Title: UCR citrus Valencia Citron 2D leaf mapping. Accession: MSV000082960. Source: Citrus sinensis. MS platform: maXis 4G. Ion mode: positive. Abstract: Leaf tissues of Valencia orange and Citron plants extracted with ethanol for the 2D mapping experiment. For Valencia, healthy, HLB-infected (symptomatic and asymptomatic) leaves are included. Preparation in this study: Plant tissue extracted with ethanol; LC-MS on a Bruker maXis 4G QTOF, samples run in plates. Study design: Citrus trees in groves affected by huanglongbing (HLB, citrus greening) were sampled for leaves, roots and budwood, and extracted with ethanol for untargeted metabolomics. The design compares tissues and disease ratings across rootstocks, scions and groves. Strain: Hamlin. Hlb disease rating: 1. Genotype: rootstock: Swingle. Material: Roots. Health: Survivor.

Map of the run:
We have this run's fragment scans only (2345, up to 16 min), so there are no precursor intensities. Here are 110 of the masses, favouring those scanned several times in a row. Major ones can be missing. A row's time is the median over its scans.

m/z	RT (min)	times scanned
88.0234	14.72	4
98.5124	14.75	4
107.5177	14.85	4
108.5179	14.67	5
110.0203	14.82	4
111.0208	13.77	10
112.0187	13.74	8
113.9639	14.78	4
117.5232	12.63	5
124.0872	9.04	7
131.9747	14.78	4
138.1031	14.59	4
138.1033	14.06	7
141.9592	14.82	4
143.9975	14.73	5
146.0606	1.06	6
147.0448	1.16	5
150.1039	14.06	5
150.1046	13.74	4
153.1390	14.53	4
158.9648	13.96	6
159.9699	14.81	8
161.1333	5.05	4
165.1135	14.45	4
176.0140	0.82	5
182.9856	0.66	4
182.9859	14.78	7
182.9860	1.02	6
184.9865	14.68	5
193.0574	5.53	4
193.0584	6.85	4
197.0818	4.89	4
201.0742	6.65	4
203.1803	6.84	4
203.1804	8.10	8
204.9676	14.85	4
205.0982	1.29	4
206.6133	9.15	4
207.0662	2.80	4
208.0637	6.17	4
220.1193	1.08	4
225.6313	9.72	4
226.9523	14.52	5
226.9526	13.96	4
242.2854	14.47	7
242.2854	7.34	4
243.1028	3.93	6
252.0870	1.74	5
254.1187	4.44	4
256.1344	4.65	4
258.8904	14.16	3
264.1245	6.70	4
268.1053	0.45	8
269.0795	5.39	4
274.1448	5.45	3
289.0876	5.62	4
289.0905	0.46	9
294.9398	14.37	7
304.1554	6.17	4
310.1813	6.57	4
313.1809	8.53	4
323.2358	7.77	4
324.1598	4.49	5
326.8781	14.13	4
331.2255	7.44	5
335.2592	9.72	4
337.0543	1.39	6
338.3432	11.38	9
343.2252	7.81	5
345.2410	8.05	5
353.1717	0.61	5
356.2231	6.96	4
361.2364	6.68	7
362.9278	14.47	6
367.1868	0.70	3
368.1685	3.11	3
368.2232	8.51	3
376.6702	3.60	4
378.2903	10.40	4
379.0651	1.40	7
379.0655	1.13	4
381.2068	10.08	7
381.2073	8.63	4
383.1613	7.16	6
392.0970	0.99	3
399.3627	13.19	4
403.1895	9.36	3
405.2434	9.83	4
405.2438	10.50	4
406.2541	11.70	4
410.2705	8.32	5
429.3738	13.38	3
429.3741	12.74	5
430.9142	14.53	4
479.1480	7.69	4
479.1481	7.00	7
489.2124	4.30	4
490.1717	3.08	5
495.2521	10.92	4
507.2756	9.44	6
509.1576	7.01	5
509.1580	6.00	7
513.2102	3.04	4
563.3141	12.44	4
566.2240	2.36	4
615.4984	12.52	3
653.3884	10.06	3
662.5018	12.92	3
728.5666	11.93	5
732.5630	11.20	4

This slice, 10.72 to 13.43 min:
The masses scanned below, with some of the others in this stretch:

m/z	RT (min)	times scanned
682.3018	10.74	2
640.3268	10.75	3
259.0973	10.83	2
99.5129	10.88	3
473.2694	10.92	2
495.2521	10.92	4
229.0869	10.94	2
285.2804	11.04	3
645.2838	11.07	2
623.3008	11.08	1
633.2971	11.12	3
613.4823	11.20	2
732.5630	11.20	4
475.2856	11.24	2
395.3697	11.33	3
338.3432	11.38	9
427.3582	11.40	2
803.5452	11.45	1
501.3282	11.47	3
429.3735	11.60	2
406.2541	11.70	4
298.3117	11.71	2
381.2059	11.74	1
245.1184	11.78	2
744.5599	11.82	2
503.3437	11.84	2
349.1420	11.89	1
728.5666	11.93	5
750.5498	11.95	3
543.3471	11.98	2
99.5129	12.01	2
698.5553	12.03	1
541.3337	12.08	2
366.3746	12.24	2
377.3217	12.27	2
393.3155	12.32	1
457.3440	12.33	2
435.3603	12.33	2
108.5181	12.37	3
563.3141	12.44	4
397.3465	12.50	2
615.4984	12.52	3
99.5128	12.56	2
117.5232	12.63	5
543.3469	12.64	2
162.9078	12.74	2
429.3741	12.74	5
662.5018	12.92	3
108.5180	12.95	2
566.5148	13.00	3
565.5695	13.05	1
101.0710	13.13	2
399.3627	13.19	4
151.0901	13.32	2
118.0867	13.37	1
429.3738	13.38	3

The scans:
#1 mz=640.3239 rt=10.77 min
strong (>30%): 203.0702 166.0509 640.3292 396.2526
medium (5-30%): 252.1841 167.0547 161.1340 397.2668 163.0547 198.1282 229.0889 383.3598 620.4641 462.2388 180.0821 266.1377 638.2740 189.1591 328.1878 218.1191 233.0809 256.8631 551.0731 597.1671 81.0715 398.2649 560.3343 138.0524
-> Small ions: 161.1340 C12H17+, 81.0715 C6H9+. Candidate ion formulas, none certain: C32H51NO10P+, score 0.17.

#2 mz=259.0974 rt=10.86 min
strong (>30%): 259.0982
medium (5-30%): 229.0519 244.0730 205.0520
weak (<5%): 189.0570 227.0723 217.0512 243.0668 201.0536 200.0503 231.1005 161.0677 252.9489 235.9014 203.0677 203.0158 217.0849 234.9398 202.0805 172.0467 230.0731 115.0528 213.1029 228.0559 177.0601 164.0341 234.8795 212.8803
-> Composition C15H15O4+; not identified further. Confidence 0.98.
Fragment ions: 189.0570 C11H9O3+ | 201.0536 C12H9O3+ | 205.0520 C11H9O4+ | 217.0512 C12H9O4+ | 217.0849 C13H13O3+ | 227.0723 C14H11O3+ | 229.0519 C13H9O4+ | 231.1005 C14H15O3+ | 243.0668 C14H11O4+ | 259.0982 precursor
Chance of each structure for C15H14O4 [M+H]+: 5-Methoxyseselin, COc1cc2c(c3oc(=O)ccc13)C=CC(C)(C)O2 7% | Alloxanthoxyletin, COc1cc2oc(=O)ccc2c2c1C=CC(C)(C)O2 5% | not listed 88%

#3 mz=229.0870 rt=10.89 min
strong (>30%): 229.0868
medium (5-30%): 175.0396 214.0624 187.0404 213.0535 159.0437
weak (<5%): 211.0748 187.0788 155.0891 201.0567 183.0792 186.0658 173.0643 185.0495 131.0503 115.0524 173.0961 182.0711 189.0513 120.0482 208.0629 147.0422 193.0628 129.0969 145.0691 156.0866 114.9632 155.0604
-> Likely formula C14H12O3 ([M+H]+, ion C14H13O3+). Confidence 0.95.
Fragment ions: 131.0503 C9H7O+ | 159.0437 C10H7O2+ | 173.0961 C12H13O+ | 175.0396 C10H7O3+ | 187.0404 C11H7O3+ | 201.0567 C12H9O3+ | 211.0748 C14H11O2+ | 229.0868 precursor
Chance of each structure for C14H12O3 [M+H]+: Seselin, CC1(C)C=Cc2c(ccc3ccc(=O)oc23)O1 19% | Xanthyletin, CC1(C)C=Cc2cc3ccc(=O)oc3cc2O1 11% | not listed 70%

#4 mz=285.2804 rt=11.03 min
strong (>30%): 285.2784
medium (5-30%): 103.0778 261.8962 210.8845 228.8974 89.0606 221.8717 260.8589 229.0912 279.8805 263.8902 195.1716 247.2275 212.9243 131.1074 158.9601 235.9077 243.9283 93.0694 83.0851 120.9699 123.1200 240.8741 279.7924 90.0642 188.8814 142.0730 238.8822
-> Best ion formula, uncertain: C18H37O2+. This scan alone may not settle the call.

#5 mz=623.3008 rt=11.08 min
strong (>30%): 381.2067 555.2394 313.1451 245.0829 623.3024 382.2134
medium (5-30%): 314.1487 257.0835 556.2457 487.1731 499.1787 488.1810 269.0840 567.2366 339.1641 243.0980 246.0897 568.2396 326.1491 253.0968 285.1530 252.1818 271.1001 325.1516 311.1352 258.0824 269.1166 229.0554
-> Likely formula C39H42O7 ([M+H]+, ion C39H43O7+). Confidence 0.80.
Fragment ions: 245.0829 C14H13O4+ | 257.0835 C15H13O4+ | 269.0840 C16H13O4+ | 269.1166 C17H17O3+ | 271.1001 C16H15O4+ | 313.1451 C19H21O4+ | 381.2067 C24H29O4+ | 487.1731 C29H27O7+ | 499.1787 C30H27O7+ | 555.2394 C34H35O7+ | 567.2366 C35H35O7+ | 623.3024 precursor

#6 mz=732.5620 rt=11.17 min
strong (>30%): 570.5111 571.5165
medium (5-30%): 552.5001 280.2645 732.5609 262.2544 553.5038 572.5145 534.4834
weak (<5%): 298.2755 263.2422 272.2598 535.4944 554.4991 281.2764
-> Likely formula C40H77NO10 ([M+H]+, ion C40H78NO10+). Confidence 0.99. Likely class: Sphingolipids.
Fragment ions: 262.2544 C18H32N+ | 280.2645 C18H34NO+ | 298.2755 C18H36NO2+ | 552.5001 C34H66NO4+ | 570.5111 C34H68NO5+ | 732.5609 precursor

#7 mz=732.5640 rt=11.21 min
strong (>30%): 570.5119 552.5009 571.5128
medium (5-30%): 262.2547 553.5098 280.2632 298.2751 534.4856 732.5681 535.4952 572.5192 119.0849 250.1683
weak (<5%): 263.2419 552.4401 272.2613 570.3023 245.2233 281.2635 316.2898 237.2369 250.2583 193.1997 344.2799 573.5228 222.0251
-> Likely formula C40H77NO10 ([M+H]+, ion C40H78NO10+). Confidence 0.97. Likely class: Sphingolipids.
Fragment ions: 119.0849 C9H11+ | 262.2547 C18H32N+ | 280.2632 C18H34NO+ | 298.2751 C18H36NO2+ | 534.4856 C34H64NO3+ | 552.5009 C34H66NO4+ | 570.5119 C34H68NO5+ | 732.5681 precursor

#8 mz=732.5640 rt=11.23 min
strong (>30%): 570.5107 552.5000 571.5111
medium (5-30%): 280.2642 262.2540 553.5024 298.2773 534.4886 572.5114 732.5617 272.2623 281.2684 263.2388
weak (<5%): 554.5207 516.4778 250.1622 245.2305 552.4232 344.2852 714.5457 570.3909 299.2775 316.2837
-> Likely formula C40H77NO10 ([M+H]+, ion C40H78NO10+). Confidence 0.97. Likely class: Sphingolipids.
Fragment ions: 262.2540 C18H32N+ | 263.2388 C18H31O+ | 280.2642 C18H34NO+ | 298.2773 C18H36NO2+ | 534.4886 C34H64NO3+ | 552.5000 C34H66NO4+ | 554.5207 C34H68NO4+ | 570.5107 C34H68NO5+ | 732.5617 precursor

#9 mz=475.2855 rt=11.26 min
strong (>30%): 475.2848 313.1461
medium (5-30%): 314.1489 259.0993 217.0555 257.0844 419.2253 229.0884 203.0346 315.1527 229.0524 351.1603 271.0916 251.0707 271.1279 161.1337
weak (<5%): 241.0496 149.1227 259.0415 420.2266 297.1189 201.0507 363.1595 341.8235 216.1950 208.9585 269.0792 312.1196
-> Losses from the precursor: C4H8 to 419.2253. Small ions: 161.1337 C12H17+.

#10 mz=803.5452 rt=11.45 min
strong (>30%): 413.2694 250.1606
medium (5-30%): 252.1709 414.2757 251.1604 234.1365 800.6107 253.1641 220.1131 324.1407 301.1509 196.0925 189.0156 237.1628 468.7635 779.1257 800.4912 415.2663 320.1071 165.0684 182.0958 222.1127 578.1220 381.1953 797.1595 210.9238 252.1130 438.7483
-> Best ion formula, uncertain: C48H76NaO8+. Confidence 0.82.
Fragment ions: 189.0156 C8H6NaO4+ | 253.1641 C11H25O6+ | 381.1953 C20H29O7+

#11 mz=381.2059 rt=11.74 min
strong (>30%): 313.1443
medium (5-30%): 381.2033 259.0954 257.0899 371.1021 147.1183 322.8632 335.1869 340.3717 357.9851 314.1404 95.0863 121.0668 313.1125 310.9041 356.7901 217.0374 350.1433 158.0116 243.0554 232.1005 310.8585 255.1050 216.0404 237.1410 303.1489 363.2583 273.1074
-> Losses from the precursor: C5H8 to 313.1443. Small ions: 147.1183 C11H15+, 95.0863 C7H11+.

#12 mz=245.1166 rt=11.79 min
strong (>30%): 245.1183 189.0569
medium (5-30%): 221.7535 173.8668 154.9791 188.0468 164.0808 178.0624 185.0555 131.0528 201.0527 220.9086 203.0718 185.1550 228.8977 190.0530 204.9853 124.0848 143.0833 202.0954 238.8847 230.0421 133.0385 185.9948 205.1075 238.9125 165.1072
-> Best ion formula, uncertain: C15H17O3+.

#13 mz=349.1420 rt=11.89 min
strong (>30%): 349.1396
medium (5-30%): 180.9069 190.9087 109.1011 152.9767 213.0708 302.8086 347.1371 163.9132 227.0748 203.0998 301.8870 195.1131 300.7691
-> Best ion formula, uncertain: C20H22NaO4+. Another ion of the same compound would help confirm this.

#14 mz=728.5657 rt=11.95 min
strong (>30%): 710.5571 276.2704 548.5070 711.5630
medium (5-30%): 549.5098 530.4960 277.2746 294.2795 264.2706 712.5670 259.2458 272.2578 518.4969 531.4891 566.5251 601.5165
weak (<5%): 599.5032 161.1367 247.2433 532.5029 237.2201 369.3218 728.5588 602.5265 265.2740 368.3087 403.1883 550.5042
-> [M+H]+ of HexCer 35:2;O3, C41H77NO9. Confidence 0.96.
Fragment ions: 264.2706 C18H34N+ | 272.2578 C16H34NO2+ | 276.2704 C19H34N+ | 294.2795 C19H36NO+ | 518.4969 C34H64NO2+ | 530.4960 C35H64NO2+ | 548.5070 C35H66NO3+ | 599.5032 C39H67O4+ | 601.5165 C39H69O4+ | 710.5571 C41H76NO8+

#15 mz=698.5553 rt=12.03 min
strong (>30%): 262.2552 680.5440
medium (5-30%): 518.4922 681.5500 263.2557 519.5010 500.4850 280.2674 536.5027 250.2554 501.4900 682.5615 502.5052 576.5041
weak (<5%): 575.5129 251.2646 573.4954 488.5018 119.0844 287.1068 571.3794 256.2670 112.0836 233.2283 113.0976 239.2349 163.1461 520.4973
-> Likely formula C40H75NO8 ([M+H]+, ion C40H76NO8+). Confidence 0.95. Likely class: Sphingolipids.
Fragment ions: 250.2554 C17H32N+ | 262.2552 C18H32N+ | 500.4850 C34H62NO+ | 518.4922 C34H64NO2+ | 536.5027 C34H66NO3+ | 573.4954 C37H65O4+ | 576.5041 C36H66NO4+ | 680.5440 C40H74NO7+

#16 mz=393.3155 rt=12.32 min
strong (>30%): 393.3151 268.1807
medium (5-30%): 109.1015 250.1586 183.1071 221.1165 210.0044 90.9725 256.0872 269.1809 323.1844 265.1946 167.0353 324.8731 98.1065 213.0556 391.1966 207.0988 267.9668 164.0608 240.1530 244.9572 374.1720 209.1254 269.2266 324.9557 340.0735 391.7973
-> Best ion formula, uncertain: C28H41O+. The call may need more than this one scan.

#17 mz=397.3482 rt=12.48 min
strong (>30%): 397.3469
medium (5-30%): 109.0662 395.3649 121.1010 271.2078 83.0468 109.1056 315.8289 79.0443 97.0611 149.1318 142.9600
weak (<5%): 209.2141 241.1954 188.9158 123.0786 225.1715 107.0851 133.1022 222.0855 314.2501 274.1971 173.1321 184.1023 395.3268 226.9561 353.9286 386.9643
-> Small ions: 133.1022 C10H13+, 109.0662 C7H9O+.

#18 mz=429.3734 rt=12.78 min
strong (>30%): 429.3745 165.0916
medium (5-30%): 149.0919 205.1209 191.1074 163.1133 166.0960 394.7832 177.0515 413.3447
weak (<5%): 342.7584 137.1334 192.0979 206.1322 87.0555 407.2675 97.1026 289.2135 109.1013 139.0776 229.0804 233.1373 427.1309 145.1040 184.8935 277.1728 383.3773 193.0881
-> Composition C29H49O2+; not identified further. Confidence 0.96.
Fragment ions: 97.1026 C7H13+ | 109.1013 C8H13+ | 137.1334 C10H17+ | 163.1133 C11H15O+ | 165.0916 C10H13O2+ | 191.1074 C12H15O2+ | 413.3447 C28H45O2+ | 429.3745 precursor

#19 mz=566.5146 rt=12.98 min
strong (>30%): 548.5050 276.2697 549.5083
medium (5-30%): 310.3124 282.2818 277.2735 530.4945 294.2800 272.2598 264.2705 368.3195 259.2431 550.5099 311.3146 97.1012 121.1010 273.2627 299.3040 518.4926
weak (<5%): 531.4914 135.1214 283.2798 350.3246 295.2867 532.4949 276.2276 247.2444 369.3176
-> Likely formula C35H67NO4 ([M+H]+, ion C35H68NO4+). Confidence 0.97. Likely class: Sphingolipids.
Fragment ions: 97.1012 C7H13+ | 121.1010 C9H13+ | 259.2431 C19H31+ | 264.2705 C18H34N+ | 272.2598 C16H34NO2+ | 276.2697 C19H34N+ | 282.2818 C18H36NO+ | 294.2800 C19H36NO+ | 310.3124 C20H40NO+ | 368.3195 C22H42NO3+ | 518.4926 C34H64NO2+ | 530.4945 C35H64NO2+ | 548.5050 C35H66NO3+

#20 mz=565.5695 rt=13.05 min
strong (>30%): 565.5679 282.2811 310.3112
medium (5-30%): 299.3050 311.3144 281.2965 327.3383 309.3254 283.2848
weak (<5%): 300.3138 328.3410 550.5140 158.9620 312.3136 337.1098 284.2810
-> Likely N-[2-(hexadecanoylamino)ethyl]octadecanamide, CCCCCCCCCCCCCCCCCC(=O)NCCNC(=O)CCCCCCCCCCCCCCC or a close isomer (C36H72N2O2, [M+H]+). Confidence 0.73. Likely class: Fatty Acyls.
Fragment ions: 281.2965 C18H37N2+ | 282.2811 C18H36NO+ | 299.3050 C18H39N2O+ | 309.3254 C20H41N2+ | 310.3112 C20H40NO+ | 327.3383 C20H43N2O+ | 565.5679 precursor

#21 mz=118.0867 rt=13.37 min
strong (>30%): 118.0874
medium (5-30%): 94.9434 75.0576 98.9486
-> Best ion formula, uncertain: C5H12NO2+.

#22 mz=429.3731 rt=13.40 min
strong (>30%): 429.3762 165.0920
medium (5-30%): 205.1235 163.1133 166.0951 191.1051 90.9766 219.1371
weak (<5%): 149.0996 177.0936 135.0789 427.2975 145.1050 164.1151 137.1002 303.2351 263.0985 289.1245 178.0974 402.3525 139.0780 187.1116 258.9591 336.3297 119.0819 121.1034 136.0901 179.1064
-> Composition C29H49O2+; not identified further. Confidence 0.98.
Fragment ions: 163.1133 C11H15O+ | 165.0920 C10H13O2+ | 179.1064 C11H15O2+ | 187.1116 C13H15O+ | 205.1235 C13H17O2+ | 219.1371 C14H19O2+ | 303.2351 C20H31O2+ | 429.3762 precursor

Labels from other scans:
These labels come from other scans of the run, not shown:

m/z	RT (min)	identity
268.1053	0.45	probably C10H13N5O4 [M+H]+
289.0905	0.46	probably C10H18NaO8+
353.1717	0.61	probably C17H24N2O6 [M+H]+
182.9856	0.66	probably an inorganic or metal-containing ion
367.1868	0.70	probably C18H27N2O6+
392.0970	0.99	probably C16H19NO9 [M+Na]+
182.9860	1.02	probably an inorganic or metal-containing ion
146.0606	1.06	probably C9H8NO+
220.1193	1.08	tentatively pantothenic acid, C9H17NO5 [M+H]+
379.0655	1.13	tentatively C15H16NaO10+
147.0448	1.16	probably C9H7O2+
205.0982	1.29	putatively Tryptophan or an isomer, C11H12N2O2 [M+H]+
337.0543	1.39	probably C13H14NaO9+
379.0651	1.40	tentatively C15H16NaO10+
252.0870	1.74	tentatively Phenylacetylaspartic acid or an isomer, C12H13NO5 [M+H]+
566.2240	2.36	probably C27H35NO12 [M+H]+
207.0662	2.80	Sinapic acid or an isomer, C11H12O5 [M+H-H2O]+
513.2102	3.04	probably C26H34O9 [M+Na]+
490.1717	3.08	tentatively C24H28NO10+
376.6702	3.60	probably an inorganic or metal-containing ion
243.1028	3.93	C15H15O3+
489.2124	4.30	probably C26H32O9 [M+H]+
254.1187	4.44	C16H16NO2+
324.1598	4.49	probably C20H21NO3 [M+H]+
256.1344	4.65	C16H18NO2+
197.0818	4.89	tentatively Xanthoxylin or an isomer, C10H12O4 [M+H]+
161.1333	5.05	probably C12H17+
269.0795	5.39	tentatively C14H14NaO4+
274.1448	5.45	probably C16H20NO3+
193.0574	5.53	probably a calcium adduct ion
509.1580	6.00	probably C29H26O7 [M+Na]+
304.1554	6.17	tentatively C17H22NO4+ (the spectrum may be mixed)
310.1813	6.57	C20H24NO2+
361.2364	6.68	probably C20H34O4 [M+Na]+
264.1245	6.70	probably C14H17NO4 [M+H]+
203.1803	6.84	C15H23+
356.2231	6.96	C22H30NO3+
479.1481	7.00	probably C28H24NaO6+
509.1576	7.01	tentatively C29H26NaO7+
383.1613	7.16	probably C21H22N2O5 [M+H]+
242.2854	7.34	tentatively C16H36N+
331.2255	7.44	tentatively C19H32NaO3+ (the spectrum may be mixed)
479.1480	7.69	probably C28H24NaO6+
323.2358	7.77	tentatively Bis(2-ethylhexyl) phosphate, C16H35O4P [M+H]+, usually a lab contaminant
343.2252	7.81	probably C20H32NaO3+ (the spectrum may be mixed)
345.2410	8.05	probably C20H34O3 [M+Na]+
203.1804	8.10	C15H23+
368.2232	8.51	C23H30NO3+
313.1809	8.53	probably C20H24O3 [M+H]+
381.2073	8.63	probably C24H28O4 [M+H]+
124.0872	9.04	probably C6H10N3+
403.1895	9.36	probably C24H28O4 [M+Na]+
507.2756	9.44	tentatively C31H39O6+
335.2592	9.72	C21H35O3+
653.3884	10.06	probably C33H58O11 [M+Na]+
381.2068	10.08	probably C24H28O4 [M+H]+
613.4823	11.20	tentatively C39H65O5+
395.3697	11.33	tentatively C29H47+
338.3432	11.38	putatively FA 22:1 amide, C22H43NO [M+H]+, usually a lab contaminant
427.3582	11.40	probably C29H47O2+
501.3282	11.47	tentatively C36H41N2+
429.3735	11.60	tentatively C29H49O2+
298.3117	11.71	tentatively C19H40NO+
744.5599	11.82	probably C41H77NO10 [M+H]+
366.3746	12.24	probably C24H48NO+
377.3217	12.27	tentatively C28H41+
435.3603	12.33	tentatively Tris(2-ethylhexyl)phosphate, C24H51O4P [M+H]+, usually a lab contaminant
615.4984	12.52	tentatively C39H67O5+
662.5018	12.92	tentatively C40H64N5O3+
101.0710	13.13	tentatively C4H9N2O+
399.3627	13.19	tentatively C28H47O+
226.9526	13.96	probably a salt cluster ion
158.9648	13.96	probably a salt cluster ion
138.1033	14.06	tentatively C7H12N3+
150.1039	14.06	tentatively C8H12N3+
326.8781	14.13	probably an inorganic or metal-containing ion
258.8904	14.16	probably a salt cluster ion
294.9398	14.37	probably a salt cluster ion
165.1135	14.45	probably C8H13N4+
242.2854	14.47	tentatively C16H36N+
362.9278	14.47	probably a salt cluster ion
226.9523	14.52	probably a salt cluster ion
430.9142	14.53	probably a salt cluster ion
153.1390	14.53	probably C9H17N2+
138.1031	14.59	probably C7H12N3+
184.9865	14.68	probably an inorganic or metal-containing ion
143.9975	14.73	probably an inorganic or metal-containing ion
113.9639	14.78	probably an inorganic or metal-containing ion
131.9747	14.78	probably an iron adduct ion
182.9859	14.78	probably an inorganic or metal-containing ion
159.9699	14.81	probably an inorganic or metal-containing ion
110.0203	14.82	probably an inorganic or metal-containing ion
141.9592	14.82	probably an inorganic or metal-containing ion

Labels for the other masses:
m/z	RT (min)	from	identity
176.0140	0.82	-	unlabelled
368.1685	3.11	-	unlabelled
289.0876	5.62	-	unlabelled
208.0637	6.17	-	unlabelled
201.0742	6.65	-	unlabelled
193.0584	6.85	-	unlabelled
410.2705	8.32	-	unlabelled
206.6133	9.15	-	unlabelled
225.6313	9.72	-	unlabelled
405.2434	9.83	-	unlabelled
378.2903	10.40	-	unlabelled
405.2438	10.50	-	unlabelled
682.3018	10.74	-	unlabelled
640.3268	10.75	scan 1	unlabelled
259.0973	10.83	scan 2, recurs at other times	C15H15O4+ (perhaps background, or a peak's tail)
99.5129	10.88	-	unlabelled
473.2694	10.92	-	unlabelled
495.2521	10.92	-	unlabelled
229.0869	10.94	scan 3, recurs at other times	probably C14H12O3 [M+H]+ (perhaps background, or a peak's tail)
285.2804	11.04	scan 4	tentatively C18H37O2+
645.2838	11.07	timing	probably [M+Na]+ of the molecule that gives 623.3008 (C39H42O7)
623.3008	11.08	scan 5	probably C39H42O7 [M+H]+
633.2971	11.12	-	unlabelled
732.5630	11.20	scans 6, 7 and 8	probably C40H77NO10 [M+H]+
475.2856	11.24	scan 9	unlabelled
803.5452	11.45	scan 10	tentatively C48H76NaO8+
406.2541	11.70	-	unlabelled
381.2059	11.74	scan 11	unlabelled
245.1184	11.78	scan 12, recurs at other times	tentatively C15H17O3+ (perhaps background, or a peak's tail)
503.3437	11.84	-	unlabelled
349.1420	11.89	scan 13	tentatively C20H22NaO4+
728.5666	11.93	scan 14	HexCer 35:2;O3, C41H77NO9 [M+H]+
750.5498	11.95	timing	probably [M+Na]+ of the molecule that gives 728.5666 (HexCer 35:2;O3)
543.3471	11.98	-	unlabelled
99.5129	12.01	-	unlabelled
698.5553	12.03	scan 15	probably C40H75NO8 [M+H]+
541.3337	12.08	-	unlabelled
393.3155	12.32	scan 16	tentatively C28H41O+
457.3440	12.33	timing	probably [M+Na]+ of the molecule that gives 435.3603 (tentatively Tris(2-ethylhexyl)phosphate), usually a lab contaminant
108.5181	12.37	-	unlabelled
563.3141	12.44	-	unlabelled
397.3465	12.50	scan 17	unlabelled
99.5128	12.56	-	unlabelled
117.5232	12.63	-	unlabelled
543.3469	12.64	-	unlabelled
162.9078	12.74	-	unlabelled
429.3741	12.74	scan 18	C29H49O2+
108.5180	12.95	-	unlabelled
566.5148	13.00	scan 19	probably C35H67NO4 [M+H]+
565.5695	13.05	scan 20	likely N-[2-(hexadecanoylamino)ethyl]octadecanamide or an isomer, C36H72N2O2 [M+H]+, usually a lab contaminant
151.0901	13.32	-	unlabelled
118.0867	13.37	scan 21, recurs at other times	tentatively C5H12NO2+ (perhaps background, or a peak's tail)
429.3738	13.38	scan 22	C29H49O2+
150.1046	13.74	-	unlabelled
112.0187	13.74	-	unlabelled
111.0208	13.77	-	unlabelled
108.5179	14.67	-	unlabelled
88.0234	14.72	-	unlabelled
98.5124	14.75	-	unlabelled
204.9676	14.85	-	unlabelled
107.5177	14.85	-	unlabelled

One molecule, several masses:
- At 11.08 min, 2 masses probably come from one molecule, C39H42O7: 623.3008 [M+H]+ and 645.2838 [M+Na]+.
- At 11.93 min, 2 masses probably come from one molecule, HexCer 35:2;O3 (C41H77NO9): 728.5666 [M+H]+ and 750.5498 [M+Na]+.
- At 12.33 min, 2 masses probably come from one molecule, tentatively Tris(2-ethylhexyl)phosphate (C24H51O4P), usually a lab contaminant: 435.3603 [M+H]+ and 457.3440 [M+Na]+.